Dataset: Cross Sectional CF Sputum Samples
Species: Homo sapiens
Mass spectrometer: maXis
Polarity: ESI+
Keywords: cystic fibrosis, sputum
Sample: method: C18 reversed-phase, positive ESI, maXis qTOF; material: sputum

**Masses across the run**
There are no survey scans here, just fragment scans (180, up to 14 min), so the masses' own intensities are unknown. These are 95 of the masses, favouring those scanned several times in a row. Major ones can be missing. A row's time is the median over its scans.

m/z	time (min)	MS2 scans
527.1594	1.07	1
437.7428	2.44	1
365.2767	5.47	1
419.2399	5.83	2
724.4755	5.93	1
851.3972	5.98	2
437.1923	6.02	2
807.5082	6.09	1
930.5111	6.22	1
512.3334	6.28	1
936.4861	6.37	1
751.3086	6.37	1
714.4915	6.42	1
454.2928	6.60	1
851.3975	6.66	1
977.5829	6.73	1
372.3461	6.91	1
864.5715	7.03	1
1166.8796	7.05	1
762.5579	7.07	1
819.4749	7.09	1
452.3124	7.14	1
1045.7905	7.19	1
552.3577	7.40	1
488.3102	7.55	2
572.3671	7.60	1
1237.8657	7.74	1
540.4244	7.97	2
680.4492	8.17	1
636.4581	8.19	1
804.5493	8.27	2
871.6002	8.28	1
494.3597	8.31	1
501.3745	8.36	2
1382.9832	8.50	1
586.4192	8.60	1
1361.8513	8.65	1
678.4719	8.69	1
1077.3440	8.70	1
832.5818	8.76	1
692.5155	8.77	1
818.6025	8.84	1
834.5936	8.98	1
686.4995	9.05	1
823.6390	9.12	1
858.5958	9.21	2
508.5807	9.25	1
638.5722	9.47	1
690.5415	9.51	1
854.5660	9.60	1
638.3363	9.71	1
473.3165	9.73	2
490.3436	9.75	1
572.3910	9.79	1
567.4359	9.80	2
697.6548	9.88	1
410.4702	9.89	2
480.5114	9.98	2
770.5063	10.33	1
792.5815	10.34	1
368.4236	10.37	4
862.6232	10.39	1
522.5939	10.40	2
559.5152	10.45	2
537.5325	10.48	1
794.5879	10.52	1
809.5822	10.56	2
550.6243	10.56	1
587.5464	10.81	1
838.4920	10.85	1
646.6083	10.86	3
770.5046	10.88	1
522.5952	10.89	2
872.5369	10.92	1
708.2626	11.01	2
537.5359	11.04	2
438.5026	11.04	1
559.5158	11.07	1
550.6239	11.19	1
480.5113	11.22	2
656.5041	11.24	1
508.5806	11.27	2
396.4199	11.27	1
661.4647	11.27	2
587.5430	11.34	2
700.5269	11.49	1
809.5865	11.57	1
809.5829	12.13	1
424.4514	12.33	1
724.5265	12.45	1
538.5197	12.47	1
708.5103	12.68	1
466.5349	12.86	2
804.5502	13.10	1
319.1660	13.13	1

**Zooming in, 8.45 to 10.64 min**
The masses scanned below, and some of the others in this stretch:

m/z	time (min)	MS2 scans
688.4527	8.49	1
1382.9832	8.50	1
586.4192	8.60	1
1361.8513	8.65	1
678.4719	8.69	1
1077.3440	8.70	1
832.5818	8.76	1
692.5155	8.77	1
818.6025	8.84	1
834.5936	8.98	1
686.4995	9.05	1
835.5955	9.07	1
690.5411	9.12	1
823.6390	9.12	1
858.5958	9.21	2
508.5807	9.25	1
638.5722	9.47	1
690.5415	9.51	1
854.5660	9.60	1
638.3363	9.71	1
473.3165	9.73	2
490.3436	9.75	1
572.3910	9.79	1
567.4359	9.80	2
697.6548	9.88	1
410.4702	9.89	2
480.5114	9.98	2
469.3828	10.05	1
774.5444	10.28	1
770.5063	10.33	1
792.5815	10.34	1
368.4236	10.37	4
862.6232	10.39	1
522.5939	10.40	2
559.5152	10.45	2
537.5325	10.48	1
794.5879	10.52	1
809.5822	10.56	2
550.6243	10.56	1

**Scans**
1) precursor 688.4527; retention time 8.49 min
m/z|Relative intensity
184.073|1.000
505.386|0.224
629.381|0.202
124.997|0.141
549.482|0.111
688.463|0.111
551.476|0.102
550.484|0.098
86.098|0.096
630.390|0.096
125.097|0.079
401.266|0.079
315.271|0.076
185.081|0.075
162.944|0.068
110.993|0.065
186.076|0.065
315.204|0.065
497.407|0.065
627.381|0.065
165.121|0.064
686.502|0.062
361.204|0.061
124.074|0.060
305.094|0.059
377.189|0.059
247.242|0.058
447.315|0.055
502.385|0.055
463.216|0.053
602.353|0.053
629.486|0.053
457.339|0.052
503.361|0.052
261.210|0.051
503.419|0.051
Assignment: Ion C36H67NO9P+, likely [M+H-H2O]+ of C36H68NO10P; structure open. Class: Glycerophospholipids.
Fragment ions: 125.097 = C8H13O+; 185.081 = C9H13O4+; 247.242 = C18H31+; 401.266 = C18H42O7P+; 505.386 = C31H53O5+; 550.484 = C34H64NO4+; 629.381 = C33H58O9P+; 688.463 = C36H67NO9P+ (precursor)

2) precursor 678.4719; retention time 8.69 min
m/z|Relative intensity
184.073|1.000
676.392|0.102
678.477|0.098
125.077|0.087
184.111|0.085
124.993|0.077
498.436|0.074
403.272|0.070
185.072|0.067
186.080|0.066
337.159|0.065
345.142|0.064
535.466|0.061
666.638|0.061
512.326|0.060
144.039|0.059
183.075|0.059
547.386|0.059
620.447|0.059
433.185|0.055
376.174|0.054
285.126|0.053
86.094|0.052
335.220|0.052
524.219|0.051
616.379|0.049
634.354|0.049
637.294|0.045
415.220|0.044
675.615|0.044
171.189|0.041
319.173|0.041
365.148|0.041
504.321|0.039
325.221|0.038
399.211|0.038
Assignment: Best ion formula, uncertain: C35H69NO9P+.
Fragment ions: 335.220 = C20H31O4+; 376.174 = C13H31NO9P+; 678.477 = C35H69NO9P+ (precursor)

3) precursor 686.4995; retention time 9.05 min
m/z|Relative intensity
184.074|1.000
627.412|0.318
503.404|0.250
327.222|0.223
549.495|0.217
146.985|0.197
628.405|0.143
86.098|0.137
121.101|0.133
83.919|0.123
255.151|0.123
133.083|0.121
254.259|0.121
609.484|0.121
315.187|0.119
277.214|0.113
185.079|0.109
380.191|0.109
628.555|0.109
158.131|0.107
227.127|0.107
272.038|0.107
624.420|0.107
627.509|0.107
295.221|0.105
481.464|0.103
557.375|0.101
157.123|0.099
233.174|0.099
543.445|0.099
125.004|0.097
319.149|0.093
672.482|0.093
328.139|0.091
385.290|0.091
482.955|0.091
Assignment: By mass alone: 157.123 C9H17O2+, 121.101 C9H13+. Formula: undetermined. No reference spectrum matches.

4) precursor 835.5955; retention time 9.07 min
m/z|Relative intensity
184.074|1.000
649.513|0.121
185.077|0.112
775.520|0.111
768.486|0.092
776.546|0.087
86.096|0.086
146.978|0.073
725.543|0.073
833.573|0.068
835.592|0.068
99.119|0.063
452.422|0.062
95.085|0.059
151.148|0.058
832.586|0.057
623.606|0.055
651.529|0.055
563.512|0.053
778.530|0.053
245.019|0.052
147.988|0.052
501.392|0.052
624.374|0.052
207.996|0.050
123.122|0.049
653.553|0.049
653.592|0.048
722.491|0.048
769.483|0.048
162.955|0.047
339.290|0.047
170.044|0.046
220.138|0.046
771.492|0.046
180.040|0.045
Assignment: Best ion formula, uncertain: C47H84N2O8P+. Class: Glycerophospholipids.
Fragment ions: 86.096 = C5H12N+; 95.085 = C7H11+; 151.148 = C11H19+; 162.955 = C2N2O5P+; 170.044 = C7H8NO4+; 563.512 = C35H67N2O3+; 623.606 = C39H79N2O3+; 722.491 = C44H69NO5P+; 775.520 = C44H74NO8P+•; 835.592 = C47H84N2O8P+ (precursor)

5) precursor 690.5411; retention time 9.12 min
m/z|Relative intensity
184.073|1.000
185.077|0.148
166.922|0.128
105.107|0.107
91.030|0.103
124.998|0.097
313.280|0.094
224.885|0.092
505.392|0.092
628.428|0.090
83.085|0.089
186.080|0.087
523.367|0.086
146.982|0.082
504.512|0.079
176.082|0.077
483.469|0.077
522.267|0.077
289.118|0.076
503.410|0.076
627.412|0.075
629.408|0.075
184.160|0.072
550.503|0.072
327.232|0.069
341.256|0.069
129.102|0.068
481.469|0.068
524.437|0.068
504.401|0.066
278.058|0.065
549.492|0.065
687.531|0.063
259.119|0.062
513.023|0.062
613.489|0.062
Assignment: Likely the lipid PC O-30:1 (C38H76NO7P, [M+H]+).
Fragment ions: 83.085 = C6H11+; 327.232 = C22H31O2+; 504.512 = C34H66NO+

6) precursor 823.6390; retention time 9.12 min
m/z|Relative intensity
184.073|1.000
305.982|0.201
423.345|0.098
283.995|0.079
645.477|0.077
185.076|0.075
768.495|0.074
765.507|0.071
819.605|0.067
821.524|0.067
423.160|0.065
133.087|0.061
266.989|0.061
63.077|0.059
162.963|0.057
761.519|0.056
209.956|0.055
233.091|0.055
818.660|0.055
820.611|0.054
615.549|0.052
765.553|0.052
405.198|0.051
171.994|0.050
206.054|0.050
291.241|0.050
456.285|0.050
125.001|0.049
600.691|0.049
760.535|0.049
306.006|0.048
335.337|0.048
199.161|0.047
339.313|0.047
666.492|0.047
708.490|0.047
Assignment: Tentatively the lipid PC O-40:5 (C48H88NO7P, [M+H]+). The selected precursor is its M+1 isotope peak.

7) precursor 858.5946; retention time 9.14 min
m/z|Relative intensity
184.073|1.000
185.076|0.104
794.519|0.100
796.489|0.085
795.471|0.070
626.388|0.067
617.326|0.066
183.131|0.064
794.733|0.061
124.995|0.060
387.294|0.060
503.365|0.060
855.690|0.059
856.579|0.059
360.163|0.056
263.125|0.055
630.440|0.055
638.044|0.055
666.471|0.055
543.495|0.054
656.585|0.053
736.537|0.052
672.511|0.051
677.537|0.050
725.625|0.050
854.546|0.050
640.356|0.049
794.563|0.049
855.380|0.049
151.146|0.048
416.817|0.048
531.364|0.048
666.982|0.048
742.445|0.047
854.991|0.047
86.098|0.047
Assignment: Best ion formula, uncertain: C50H85NO8P+.
Fragment ions: 503.365 = C31H52O3P+; 617.326 = C34H50O8P+; 672.511 = C41H71NO4P+; 794.519 = C48H75O7P+•

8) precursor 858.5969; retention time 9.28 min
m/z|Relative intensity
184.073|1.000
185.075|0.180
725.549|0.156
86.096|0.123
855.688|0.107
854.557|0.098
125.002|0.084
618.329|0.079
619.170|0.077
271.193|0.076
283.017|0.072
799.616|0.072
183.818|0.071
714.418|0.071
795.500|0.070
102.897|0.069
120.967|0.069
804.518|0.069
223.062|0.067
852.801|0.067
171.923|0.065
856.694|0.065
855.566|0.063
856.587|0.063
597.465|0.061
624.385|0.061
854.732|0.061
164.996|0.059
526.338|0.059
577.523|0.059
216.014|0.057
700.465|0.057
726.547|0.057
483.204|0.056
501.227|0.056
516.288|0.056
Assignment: PC 42:8, C50H84NO8P, [M+H]+; phosphatidylcholine by its class-specific fragments.
Fragment ions: 86.096 = C5H12N+; 120.967 = C2H2O4P+; 283.017 = C15H8O4P+; 516.288 = C29H43NO5P+; 597.465 = C35H66O5P+; 700.465 = C41H67NO6P+

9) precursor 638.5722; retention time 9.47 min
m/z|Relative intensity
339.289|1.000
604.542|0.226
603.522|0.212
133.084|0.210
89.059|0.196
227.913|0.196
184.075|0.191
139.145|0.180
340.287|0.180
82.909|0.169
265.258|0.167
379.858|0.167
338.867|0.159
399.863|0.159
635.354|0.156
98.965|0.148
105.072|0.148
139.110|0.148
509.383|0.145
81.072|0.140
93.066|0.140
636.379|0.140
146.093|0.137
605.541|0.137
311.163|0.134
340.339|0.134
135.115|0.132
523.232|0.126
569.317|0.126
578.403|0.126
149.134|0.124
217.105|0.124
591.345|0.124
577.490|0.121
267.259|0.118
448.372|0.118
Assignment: Ion C39H76NO5+, likely [M+NH4]+ of C39H72O5; structure open. Some main peaks are unassigned, so the spectrum may be mixed.

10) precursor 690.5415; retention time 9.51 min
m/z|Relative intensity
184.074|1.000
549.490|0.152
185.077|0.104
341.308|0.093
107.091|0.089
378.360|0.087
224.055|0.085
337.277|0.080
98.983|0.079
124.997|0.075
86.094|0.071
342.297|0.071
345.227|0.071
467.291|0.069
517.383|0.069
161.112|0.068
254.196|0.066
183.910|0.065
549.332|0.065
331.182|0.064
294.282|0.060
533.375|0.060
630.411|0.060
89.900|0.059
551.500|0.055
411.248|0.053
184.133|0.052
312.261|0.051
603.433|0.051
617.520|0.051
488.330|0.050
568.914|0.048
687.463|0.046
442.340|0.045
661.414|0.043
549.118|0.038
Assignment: Level 3: PC O-30:1 | C38H76NO7P | [M+H]+. Sum composition; the individual chains are not resolved.
Fragment ions: 184.133 = C10H18NO2+; 411.248 = C19H40O7P+; 549.490 = C35H65O4+; 551.500 = C35H67O4+

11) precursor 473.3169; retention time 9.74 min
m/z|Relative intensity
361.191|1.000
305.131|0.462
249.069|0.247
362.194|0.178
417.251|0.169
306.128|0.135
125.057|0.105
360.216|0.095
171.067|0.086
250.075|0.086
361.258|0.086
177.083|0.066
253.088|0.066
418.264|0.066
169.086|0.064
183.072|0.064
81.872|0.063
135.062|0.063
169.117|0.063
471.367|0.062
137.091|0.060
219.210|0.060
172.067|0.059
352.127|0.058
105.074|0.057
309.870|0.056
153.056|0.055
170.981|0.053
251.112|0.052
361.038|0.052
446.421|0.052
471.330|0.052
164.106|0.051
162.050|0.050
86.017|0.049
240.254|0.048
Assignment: Ion C29H46O3P+, likely [M+H]+ of C29H45O3P; structure open. Class: Benzene and substituted derivatives. A better scan would help confirm this.
Fragment ions: 219.210 = C16H27+; 305.131 = C17H22O3P+; 361.191 = C21H30O3P+
Candidates for C29H45O3P [M+H]+, with the chance of each: CC(C)(C)c1ccc(OP(C)(=O)Oc2ccc(C(C)(C)C)cc2C(C)(C)C)c(C(C)(C)C)c1: 22%; bis(2,4-ditert-butylphenyl) methyl phosphite, COP(Oc1ccc(C(C)(C)C)cc1C(C)(C)C)Oc1ccc(C(C)(C)C)cc1C(C)(C)C: 12%; Cc1cc(C(C)(C)C)c(OP(O)Oc2ccc(C(C)(C)C)cc2C(C)(C)C)c(C(C)(C)C)c1: 10%; other: 56%

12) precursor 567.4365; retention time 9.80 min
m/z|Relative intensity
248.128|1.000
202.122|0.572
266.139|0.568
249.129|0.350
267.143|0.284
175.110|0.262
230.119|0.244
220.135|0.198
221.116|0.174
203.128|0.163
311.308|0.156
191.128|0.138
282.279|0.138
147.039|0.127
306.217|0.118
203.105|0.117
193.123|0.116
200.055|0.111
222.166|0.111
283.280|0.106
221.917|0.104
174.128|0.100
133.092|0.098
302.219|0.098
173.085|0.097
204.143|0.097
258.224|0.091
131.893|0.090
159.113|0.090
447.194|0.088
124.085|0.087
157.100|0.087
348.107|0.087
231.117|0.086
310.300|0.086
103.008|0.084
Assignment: By mass alone: 174.128 C12H16N+. Formula: undetermined. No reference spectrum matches.

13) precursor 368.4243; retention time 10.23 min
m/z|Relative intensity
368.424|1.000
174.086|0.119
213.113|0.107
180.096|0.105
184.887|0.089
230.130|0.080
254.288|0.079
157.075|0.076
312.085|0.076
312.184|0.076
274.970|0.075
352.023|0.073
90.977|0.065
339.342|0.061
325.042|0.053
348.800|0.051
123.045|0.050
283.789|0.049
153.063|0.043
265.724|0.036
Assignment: Best ion formula, uncertain: C25H54N+. A better scan would help confirm this.

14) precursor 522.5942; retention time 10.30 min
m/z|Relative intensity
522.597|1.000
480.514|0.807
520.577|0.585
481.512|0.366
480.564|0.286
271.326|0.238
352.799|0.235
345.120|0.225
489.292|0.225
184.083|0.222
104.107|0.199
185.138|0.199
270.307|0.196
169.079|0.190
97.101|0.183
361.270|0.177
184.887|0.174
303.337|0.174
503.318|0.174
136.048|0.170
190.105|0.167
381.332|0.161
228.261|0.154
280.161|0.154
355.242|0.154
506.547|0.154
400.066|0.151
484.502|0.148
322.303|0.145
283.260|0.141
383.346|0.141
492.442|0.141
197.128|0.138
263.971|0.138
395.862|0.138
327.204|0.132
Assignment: Best ion formula, uncertain: C36H76N+. A better scan would help confirm this. Some main peaks are unassigned, so the spectrum may be mixed.

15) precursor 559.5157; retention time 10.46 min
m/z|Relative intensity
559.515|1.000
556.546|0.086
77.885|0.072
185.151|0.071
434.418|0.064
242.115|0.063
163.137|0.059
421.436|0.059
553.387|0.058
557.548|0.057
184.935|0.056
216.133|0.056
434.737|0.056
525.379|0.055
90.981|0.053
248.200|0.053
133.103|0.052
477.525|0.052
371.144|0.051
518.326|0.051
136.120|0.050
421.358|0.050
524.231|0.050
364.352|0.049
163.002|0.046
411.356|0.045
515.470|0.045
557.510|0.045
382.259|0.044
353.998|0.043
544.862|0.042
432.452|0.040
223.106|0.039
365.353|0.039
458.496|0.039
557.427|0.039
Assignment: The ion is C34H68N2NaO2+. This ion alone may not settle the call.

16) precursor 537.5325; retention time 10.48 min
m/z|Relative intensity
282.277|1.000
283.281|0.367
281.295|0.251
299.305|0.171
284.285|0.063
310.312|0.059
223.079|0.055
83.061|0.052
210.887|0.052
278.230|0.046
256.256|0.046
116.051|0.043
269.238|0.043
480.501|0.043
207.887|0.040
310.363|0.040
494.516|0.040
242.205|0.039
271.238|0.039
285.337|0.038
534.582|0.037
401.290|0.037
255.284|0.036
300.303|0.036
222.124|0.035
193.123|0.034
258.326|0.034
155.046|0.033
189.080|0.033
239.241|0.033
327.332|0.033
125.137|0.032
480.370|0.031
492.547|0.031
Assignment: Tentatively N-[2-(hexadecanoylamino)ethyl]hexadecanamide, CCCCCCCCCCCCCCCC(=O)NCCNC(=O)CCCCCCCCCCCCCCC or a related isomer (C34H68N2O2, [M+H]+). Class: Fatty Acyls.
Fragment ions: 83.061 = C4H7N2+; 281.295 = C18H37N2+; 282.277 = C18H36NO+; 299.305 = C18H39N2O+; 310.312 = C20H40NO+

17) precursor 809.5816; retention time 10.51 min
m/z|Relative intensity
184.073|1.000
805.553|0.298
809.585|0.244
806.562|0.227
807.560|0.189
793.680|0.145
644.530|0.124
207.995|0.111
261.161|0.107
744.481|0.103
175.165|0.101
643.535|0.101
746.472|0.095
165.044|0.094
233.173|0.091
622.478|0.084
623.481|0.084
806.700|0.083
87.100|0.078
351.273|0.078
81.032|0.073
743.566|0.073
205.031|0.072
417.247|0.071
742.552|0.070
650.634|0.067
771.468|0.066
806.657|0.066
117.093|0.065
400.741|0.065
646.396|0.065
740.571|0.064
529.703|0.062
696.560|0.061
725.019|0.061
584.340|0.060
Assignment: Ion C45H82N2O8P+, likely [M+NH4]+ of C45H78NO8P; structure open. Class: Glycerophospholipids.
Fragment ions: 233.173 = C12H25O4+; 622.478 = C33H69NO7P+; 623.481 = C37H68O5P+; 696.560 = C44H74NO5+; 743.566 = C41H80N2O7P+; 809.585 = C45H82N2O8P+ (precursor)

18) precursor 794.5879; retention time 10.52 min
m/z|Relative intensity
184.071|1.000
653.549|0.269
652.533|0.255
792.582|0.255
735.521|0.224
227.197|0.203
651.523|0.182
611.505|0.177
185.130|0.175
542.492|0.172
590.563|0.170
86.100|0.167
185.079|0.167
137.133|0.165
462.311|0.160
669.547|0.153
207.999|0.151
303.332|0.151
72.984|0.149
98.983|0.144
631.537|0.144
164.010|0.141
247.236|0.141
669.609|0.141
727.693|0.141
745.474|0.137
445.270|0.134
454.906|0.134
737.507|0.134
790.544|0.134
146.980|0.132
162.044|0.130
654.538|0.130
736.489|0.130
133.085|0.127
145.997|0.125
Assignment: Best ion formula, uncertain: C42H85NO10P+.

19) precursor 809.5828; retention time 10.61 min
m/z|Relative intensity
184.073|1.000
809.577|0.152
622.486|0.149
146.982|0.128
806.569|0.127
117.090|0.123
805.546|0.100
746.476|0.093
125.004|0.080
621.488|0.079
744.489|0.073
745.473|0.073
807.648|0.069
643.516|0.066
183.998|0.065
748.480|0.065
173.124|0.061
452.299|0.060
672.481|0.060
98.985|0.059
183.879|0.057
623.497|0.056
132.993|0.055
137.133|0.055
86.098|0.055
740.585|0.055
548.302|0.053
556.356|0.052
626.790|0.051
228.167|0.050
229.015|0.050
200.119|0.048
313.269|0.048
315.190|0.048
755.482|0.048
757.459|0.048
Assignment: Best ion formula, uncertain: C45H82N2O8P+.
Fragment ions: 98.985 = H4O4P+; 117.090 = C6H13O2+; 137.133 = C10H17+; 315.190 = C15H27N2O5+; 622.486 = C36H67N2O4P+•; 809.577 = C45H82N2O8P+ (precursor)

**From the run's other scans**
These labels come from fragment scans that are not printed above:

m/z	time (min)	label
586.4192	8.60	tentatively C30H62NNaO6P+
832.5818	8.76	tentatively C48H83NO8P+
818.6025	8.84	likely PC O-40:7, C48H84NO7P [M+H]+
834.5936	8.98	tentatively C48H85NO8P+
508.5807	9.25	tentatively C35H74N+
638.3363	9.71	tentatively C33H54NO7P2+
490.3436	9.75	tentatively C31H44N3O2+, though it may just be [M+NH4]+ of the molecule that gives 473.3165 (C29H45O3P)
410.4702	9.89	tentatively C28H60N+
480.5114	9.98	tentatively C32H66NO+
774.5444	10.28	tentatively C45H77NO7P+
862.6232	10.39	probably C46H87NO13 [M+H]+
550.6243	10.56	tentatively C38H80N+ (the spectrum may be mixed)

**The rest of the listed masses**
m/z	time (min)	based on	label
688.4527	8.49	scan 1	probably C36H68NO10P [M+H-H2O]+
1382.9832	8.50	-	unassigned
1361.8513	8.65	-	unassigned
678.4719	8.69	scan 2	tentatively C35H69NO9P+
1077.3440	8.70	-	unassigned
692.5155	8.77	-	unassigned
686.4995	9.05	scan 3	unassigned
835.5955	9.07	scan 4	tentatively C47H84N2O8P+
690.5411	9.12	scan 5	likely PC O-30:1, C38H76NO7P [M+H]+
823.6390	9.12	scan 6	perhaps an isotope peak of C48H89NO7P+
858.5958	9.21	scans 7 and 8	PC 42:8, C50H84NO8P [M+H]+
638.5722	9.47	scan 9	probably C39H72O5 [M+NH4]+ (the spectrum may be mixed)
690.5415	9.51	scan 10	PC O-30:1, C38H76NO7P [M+H]+
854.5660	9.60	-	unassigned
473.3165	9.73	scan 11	probably C29H45O3P [M+H]+
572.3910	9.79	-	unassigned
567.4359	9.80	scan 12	unassigned
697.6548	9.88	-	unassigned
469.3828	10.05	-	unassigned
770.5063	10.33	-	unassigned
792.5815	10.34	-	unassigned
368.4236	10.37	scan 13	tentatively C25H54N+
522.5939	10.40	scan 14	tentatively C36H76N+ (the spectrum may be mixed)
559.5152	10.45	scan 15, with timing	probably [M+Na]+ of the molecule that gives 537.5325 (tentatively N-[2-(hexadecanoylamino)ethyl]hexadecanamide or an isomer), usually a lab contaminant
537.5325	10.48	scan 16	tentatively N-[2-(hexadecanoylamino)ethyl]hexadecanamide or an isomer, C34H68N2O2 [M+H]+, usually a lab contaminant
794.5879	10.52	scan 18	tentatively C42H85NO10P+
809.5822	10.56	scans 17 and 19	probably C45H78NO8P [M+NH4]+

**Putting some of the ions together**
- At 10.48 min, 2 masses probably come from one molecule, tentatively N-[2-(hexadecanoylamino)ethyl]hexadecanamide or an isomer (C34H68N2O2), usually a lab contaminant: 537.5325 [M+H]+ and 559.5152 [M+Na]+.